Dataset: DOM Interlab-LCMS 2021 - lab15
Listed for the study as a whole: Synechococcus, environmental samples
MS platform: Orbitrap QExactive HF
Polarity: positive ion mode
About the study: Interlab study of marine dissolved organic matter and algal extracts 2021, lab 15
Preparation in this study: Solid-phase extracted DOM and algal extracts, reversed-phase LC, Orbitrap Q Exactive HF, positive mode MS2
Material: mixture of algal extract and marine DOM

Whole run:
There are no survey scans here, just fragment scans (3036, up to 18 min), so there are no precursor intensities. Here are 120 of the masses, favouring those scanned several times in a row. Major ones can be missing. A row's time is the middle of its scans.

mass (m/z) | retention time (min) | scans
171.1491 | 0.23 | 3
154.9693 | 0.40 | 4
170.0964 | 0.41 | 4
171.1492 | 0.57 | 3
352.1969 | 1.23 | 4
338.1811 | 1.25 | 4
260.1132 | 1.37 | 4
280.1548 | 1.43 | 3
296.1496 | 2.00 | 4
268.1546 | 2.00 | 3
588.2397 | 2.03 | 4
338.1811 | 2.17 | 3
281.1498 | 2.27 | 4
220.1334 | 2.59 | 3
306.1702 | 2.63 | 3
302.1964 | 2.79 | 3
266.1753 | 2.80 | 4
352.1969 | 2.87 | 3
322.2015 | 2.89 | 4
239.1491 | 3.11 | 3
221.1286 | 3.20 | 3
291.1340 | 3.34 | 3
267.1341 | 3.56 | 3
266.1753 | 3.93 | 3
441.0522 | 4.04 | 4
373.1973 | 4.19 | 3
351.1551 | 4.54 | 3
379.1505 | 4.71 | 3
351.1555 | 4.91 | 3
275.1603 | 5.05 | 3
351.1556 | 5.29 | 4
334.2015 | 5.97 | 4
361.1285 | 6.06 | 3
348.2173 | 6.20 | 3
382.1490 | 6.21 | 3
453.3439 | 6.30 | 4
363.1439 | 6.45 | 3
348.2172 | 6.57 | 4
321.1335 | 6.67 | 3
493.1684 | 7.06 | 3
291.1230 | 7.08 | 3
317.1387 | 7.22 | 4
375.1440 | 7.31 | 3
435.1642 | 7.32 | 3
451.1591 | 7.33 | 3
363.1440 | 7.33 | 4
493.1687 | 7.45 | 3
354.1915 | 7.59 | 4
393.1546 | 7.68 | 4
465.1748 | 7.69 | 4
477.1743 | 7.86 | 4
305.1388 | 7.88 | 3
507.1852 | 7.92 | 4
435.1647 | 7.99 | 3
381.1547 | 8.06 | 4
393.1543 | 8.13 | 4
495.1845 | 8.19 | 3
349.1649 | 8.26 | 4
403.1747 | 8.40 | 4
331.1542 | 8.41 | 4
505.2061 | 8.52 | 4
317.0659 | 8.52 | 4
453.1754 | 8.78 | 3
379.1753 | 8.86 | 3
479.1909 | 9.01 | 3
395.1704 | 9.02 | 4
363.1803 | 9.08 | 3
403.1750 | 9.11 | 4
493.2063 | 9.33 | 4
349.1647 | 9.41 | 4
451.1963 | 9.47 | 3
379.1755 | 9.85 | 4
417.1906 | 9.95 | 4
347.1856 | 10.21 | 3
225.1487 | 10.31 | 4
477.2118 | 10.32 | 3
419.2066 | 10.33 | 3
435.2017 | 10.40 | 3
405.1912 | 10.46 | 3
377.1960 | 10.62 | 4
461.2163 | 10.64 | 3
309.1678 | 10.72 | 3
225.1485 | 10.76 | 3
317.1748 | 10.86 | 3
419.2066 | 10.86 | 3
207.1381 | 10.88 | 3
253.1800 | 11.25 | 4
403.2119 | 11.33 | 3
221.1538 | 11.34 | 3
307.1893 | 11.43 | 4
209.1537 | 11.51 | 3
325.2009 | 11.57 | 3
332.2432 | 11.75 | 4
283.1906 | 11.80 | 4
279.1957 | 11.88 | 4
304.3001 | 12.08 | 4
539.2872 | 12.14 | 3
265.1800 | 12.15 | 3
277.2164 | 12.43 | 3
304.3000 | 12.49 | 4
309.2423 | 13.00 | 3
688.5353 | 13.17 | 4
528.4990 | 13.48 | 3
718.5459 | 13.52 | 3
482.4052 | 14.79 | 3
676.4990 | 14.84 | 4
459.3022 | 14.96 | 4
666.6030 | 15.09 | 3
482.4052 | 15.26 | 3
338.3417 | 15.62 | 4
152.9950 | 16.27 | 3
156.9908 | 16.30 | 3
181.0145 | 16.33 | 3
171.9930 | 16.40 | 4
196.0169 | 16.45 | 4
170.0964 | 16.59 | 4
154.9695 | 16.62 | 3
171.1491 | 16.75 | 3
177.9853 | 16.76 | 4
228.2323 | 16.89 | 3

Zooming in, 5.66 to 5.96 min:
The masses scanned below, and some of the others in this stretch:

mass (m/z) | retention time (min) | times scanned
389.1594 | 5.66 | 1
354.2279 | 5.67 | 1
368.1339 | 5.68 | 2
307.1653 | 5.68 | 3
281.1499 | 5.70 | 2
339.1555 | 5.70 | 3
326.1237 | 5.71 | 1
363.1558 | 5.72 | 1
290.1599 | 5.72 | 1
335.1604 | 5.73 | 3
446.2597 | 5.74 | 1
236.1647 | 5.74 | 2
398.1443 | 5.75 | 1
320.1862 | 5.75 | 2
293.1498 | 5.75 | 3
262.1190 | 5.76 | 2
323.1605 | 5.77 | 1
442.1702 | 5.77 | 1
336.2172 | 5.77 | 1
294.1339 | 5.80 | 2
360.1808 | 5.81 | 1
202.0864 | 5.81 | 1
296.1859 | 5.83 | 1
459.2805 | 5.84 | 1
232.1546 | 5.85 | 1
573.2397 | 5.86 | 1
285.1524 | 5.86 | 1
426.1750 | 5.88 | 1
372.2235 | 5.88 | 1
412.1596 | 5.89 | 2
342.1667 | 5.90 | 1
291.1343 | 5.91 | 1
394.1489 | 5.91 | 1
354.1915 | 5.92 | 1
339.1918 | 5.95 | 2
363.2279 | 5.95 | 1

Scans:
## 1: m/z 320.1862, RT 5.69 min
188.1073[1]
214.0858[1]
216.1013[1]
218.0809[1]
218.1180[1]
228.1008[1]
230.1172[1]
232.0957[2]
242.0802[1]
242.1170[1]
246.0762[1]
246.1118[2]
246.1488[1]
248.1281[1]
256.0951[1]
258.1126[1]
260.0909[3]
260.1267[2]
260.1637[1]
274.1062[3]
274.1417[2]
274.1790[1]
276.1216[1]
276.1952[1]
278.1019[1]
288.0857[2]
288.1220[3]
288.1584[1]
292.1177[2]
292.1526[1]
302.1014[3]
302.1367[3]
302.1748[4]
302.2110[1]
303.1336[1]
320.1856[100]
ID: Ion formula probably C18H26NO4+.

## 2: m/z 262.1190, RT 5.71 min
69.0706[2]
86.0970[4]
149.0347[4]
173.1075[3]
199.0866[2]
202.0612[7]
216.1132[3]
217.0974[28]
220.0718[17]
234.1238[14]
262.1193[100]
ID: Imazapyr, C13H15N3O3, [M+H]+, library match (level 2). SMILES CC(C)C1(C)N=C(c2ncccc2C(=O)O)NC1=O.
Peak assignments:
69.0706 C5H9+
86.0970 C5H12N+
149.0347 C7H5N2O2+
173.1075 C11H13N2+
199.0866 C12H11N2O+
202.0612 C10H8N3O2+
216.1132 C12H14N3O+
217.0974 C12H13N2O2+
220.0718 C10H10N3O3+
234.1238 C12H16N3O2+
262.1193 C13H16N3O3+ precursor

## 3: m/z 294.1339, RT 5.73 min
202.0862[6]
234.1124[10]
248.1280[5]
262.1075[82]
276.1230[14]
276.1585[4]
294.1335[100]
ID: Composition C15H20NO5+; not identified further.
Peak assignments:
202.0862 C12H12NO2+
234.1124 C13H16NO3+
248.1280 C14H18NO3+
262.1075 C14H16NO4+
276.1230 C15H18NO4+
294.1335 C15H20NO5+ precursor

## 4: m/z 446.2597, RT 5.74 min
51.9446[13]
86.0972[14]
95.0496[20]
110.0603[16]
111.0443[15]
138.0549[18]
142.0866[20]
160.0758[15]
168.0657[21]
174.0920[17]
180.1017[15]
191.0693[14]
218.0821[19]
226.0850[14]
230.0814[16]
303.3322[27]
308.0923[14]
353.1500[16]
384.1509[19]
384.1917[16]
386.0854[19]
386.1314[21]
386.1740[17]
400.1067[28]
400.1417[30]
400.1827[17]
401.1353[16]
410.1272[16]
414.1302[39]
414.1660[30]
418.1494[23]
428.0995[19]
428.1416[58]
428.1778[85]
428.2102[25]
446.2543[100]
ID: Fragments with one fitting formula: 168.0657 C8H10NO3+, 142.0866 C7H12NO2+, 138.0549 C7H8NO2+, 111.0443 C6H7O2+, 110.0603 C6H8NO+, 95.0496 C6H7O+, 86.0972 C5H12N+.

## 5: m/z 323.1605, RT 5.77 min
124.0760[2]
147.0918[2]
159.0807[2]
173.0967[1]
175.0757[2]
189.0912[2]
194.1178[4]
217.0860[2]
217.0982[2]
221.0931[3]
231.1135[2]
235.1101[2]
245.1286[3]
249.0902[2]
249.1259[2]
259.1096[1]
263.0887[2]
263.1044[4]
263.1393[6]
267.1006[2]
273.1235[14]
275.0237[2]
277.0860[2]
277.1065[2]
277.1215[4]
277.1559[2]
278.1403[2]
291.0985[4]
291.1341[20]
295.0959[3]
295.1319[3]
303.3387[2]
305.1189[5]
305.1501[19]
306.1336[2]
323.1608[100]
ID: Composition C16H23N2O5+; not identified further.
Peak assignments:
124.0760 C7H10NO+
147.0918 C9H11N2+
159.0807 C11H11O+
173.0967 C12H13O+
175.0757 C11H11O2+
189.0912 C12H13O2+
194.1178 C11H16NO2+
217.0860 C13H13O3+
217.0982 C12H13N2O2+
221.0931 C11H13N2O3+
231.1135 C13H15N2O2+
245.1286 C14H17N2O2+
263.1393 C14H19N2O3+
273.1235 C15H17N2O3+
277.1559 C15H21N2O3+
278.1403 C15H20NO4+
291.1341 C15H19N2O4+
305.1501 C16H21N2O4+
306.1336 C16H20NO5+
323.1608 C16H23N2O5+ precursor

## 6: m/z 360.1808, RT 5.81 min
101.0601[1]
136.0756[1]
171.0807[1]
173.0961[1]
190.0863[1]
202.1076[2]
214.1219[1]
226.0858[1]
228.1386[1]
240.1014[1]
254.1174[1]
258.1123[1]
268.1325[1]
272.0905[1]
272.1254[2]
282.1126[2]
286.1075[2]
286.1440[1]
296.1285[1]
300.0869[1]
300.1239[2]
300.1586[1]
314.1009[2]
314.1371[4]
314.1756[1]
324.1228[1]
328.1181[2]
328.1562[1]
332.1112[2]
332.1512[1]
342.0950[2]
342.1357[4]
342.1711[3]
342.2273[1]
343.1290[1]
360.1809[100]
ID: Ion formula probably C20H26NO5+.

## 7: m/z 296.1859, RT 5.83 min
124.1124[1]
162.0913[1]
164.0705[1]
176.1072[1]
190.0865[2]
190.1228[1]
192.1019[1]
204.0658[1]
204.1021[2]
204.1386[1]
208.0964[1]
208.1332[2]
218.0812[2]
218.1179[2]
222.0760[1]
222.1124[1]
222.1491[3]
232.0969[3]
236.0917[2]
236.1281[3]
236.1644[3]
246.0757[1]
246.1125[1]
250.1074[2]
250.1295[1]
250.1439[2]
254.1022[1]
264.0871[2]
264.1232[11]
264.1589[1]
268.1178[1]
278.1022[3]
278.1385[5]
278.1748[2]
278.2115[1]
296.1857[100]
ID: Precursor loses H2O to 278.1748, C2H6O to 250.1439, C2H4O2 to 236.1644. Fragments with one fitting formula: 124.1124 C8H14N+.

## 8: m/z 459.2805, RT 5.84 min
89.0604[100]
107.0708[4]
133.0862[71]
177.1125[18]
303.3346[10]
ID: Likely decaethylene glycol, OCCOCCOCCOCCOCCOCCOCCOCCOCCOCCO (C20H42O11, [M+H]+).
Structure candidates for C20H42O11 [M+H]+, most likely first:
decaethylene glycol, OCCOCCOCCOCCOCCOCCOCCOCCOCCOCCO: 0.90
not listed: 0.10
Peak assignments:
89.0604 C4H9O2+ (piece *CCOCCO)
107.0708 C4H11O3+ (piece *OCCOCCO)
133.0862 C6H13O3+ (piece *CCOCCOCCO)
177.1125 C8H17O4+ (piece *CCOCCOCCOCCO)

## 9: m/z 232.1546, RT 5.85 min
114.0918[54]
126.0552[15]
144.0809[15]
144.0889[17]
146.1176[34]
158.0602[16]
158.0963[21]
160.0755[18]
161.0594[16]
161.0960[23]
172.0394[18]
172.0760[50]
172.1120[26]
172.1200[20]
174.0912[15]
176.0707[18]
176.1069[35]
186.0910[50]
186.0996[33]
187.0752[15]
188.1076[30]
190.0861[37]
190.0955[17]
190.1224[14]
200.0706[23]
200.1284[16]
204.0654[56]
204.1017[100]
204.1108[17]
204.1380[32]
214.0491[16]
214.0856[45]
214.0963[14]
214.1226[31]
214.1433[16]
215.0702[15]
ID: Ion formula probably C11H22NO4+.

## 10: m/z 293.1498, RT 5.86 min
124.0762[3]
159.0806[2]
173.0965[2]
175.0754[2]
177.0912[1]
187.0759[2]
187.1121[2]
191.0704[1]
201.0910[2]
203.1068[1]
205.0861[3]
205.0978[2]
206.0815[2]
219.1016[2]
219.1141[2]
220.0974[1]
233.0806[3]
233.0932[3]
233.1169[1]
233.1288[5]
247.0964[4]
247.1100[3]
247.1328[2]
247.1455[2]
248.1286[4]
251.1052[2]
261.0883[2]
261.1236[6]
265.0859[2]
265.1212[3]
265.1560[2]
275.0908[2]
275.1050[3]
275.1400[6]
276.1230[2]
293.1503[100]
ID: Composition C15H21N2O4+; not identified further.
Structure candidates for C15H20N2O4 [M+H]+, most likely first:
Epiderstatin, CC1CC(C)C(O)=NC1=CC(=O)CC1CC(=O)N=C(O)C1: 0.26
Bripiodionen, CC(C)C1OC(=C2C(=O)C(CC(N)=O)N=C2O)C=CC1C: 0.06
not listed: 0.68
Peak assignments:
124.0762 C7H10NO+
159.0806 C11H11O+
173.0965 C12H13O+
175.0754 C11H11O2+
177.0912 C11H13O2+
187.0759 C12H11O2+
187.1121 C13H15O+
191.0704 C11H11O3+
201.0910 C13H13O2+
203.1068 C13H15O2+
205.0861 C12H13O3+
205.0978 C11H13N2O2+
206.0815 C11H12NO3+
219.1016 C13H15O3+
219.1141 C12H15N2O2+
220.0974 C12H14NO3+
233.0806 C13H13O4+
233.0932 C12H13N2O3+
233.1169 C14H17O3+
233.1288 C13H17N2O2+
247.0964 C14H15O4+
247.1455 C14H19N2O2+
248.1286 C14H18NO3+
261.1236 C14H17N2O3+
265.1560 C14H21N2O3+
275.1400 C15H19N2O3+
276.1230 C15H18NO4+
293.1503 C15H21N2O4+ precursor

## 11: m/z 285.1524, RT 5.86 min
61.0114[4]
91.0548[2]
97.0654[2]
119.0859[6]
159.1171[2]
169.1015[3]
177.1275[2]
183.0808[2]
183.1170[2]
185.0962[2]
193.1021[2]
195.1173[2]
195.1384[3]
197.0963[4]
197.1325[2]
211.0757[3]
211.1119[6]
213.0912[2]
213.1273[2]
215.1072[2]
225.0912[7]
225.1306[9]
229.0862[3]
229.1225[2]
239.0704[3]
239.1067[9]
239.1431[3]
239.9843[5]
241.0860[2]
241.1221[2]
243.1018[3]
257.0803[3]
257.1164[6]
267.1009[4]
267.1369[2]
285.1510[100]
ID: Precursor loses C2H4O2 to 225.1306. Fragments with one fitting formula: 119.0859 C9H11+, 97.0654 C6H9O+, 91.0548 C7H7+.

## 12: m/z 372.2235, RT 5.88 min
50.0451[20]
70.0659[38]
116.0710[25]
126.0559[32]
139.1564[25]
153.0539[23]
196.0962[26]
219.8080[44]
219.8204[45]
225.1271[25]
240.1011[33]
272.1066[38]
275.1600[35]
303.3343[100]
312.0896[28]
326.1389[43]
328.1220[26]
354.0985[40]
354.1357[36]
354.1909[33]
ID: Fragments with one fitting formula: 116.0710 C5H10NO2+, 70.0659 C4H8N+.

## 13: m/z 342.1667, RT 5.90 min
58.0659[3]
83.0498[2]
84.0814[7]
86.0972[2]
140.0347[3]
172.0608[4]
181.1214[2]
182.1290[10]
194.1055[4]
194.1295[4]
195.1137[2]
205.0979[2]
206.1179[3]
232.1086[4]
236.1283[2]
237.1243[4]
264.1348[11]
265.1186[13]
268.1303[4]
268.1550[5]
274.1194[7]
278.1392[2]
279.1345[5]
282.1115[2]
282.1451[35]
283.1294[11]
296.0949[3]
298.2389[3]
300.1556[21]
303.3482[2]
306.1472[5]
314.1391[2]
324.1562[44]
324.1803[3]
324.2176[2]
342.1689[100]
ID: Precursor loses H2O to 324.1562, 2 H2O to 306.1472, C2H2O to 300.1556, C2H4O2 to 282.1451. Candidate ion formulas, none certain: C15H24N3O6+ 0.79. Top candidate: [M+H]+ of C15H23N3O6. If C15H24N3O6+: fragment formulas: 324.1562 C15H22N3O5+, 300.1556 C13H22N3O5+, 283.1294 C13H19N2O5+, 282.1451 C13H20N3O4+, 279.1345 C14H19N2O4+, 274.1194 C14H16N3O3+, 268.1550 C14H22NO4+, 268.1303 C12H18N3O4+, 265.1186 C13H17N2O4+, 264.1348 C13H18N3O3+, 237.1243 C12H17N2O3+, 236.1283 C13H18NO3+, 232.1086 C12H14N3O2+, 206.1179 C12H16NO2+, 205.0979 C11H13N2O2+, 195.1137 C10H15N2O2+, 194.1295 C10H16N3O+, 182.1290 C9H16N3O+, 172.0608 C7H10NO4+, 140.0347 C6H6NO3+, 86.0972 C5H12N+, 84.0814 C5H10N+, 83.0498 C5H7O+, 58.0659 C3H8N+.

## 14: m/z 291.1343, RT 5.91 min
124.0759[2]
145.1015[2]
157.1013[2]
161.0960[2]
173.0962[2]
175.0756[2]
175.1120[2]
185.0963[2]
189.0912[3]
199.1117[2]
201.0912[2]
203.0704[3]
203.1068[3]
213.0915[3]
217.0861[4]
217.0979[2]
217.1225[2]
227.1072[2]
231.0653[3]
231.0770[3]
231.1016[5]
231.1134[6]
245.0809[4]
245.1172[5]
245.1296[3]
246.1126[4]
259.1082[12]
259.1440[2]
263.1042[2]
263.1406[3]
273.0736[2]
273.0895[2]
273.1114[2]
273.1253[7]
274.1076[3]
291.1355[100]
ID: Composition C15H19N2O4+; not identified further.
Structure candidates for C15H18N2O4 [M+H]+, most likely first:
COC1=CC(=O)NC1=Cc1[nH]c(C)c(CCC(=O)O)c1C: 0.06
COC1=C(C)C(=O)C2=C(C1=O)C1CN(C)C(=O)C(C2)N1C: 0.05
COC(=O)CCC1NC(=O)C(Cc2ccccc2)NC1=O: 0.03
not listed: 0.86
Peak assignments:
124.0759 C7H10NO+
145.1015 C11H13+
157.1013 C12H13+
161.0960 C11H13O+
173.0962 C12H13O+
175.0756 C11H11O2+
175.1120 C12H15O+
185.0963 C13H13O+
189.0912 C12H13O2+
199.1117 C14H15O+
201.0912 C13H13O2+
203.0704 C12H11O3+
203.1068 C13H15O2+
213.0915 C14H13O2+
217.0861 C13H13O3+
217.0979 C12H13N2O2+
217.1225 C14H17O2+
231.0653 C13H11O4+
231.0770 C12H11N2O3+
231.1016 C14H15O3+
231.1134 C13H15N2O2+
245.0809 C14H13O4+
245.1296 C14H17N2O2+
246.1126 C14H16NO3+
259.1082 C14H15N2O3+
263.1042 C13H15N2O4+
263.1406 C14H19N2O3+
274.1076 C15H16NO4+
291.1355 C15H19N2O4+ precursor

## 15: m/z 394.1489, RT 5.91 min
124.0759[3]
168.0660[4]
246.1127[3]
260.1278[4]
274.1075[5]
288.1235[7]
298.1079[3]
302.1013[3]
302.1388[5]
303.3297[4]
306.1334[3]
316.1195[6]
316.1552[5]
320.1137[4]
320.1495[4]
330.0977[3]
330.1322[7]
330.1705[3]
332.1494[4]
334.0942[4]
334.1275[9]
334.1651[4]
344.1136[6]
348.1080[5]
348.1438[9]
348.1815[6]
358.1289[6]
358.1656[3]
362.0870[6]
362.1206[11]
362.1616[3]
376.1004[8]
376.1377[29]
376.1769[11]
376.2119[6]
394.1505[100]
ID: Ion formula probably C19H24NO8+.
Peak assignments:
124.0759 C7H10NO+
168.0660 C8H10NO3+
246.1127 C14H16NO3+
260.1278 C15H18NO3+
274.1075 C15H16NO4+
288.1235 C16H18NO4+
298.1079 C17H16NO4+
302.1013 C13H18O8+•
302.1388 C17H20NO4+
306.1334 C16H20NO5+
316.1195 C17H18NO5+
316.1552 C18H22NO4+
320.1137 C16H18NO6+
320.1495 C17H22NO5+
330.0977 C17H16NO6+
330.1322 C15H22O8+•
332.1494 C18H22NO5+
344.1136 C18H18NO6+
348.1080 C17H18NO7+
348.1438 C18H22NO6+
358.1289 C19H20NO6+
394.1505 C19H24NO8+ precursor

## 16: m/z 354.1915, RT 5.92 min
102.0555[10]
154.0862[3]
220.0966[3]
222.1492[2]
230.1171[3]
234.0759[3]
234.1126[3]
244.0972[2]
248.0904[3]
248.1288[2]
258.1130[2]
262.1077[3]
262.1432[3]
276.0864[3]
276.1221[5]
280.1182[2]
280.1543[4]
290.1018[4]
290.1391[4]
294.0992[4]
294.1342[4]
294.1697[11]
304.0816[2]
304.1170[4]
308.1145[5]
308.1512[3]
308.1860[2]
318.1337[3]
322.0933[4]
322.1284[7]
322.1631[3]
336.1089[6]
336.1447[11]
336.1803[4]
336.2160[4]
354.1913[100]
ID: Precursor loses CH2O2 to 308.1860, C2H6O to 308.1512, C5H8O4 to 222.1492. Fragments with one fitting formula: 154.0862 C8H12NO2+, 102.0555 C4H8NO2+.

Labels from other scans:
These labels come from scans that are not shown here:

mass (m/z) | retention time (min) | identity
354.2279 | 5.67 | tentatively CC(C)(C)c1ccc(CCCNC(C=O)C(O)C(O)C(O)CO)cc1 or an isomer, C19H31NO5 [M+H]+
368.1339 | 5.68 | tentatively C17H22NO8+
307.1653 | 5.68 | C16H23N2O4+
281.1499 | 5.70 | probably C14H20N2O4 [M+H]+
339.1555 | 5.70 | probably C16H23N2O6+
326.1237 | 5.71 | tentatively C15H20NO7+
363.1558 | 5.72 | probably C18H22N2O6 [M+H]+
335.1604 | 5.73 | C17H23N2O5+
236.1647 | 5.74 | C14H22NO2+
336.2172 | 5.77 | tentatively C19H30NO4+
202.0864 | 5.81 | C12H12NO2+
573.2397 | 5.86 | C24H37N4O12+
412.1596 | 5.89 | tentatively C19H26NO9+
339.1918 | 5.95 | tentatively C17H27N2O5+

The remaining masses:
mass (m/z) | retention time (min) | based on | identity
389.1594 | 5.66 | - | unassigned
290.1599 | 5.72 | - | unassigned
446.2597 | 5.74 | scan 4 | unassigned
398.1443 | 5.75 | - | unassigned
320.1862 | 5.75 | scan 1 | tentatively C18H26NO4+
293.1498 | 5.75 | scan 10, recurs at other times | C15H21N2O4+ (perhaps background, or a peak's tail)
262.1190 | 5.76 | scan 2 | putatively Imazapyr, C13H15N3O3 [M+H]+
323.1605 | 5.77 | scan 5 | C16H23N2O5+
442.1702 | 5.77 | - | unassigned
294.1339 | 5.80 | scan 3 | C15H20NO5+
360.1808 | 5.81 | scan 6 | tentatively C20H26NO5+
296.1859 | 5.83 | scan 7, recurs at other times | unassigned (perhaps background, or a peak's tail)
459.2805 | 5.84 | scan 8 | likely decaethylene glycol, C20H42O11 [M+H]+, usually a lab contaminant
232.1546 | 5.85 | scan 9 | tentatively C11H22NO4+
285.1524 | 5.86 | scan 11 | unassigned
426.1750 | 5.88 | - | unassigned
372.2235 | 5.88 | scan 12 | unassigned
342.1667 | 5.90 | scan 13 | unassigned
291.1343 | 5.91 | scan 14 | C15H19N2O4+
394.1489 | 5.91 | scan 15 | tentatively C19H24NO8+
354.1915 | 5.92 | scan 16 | unassigned
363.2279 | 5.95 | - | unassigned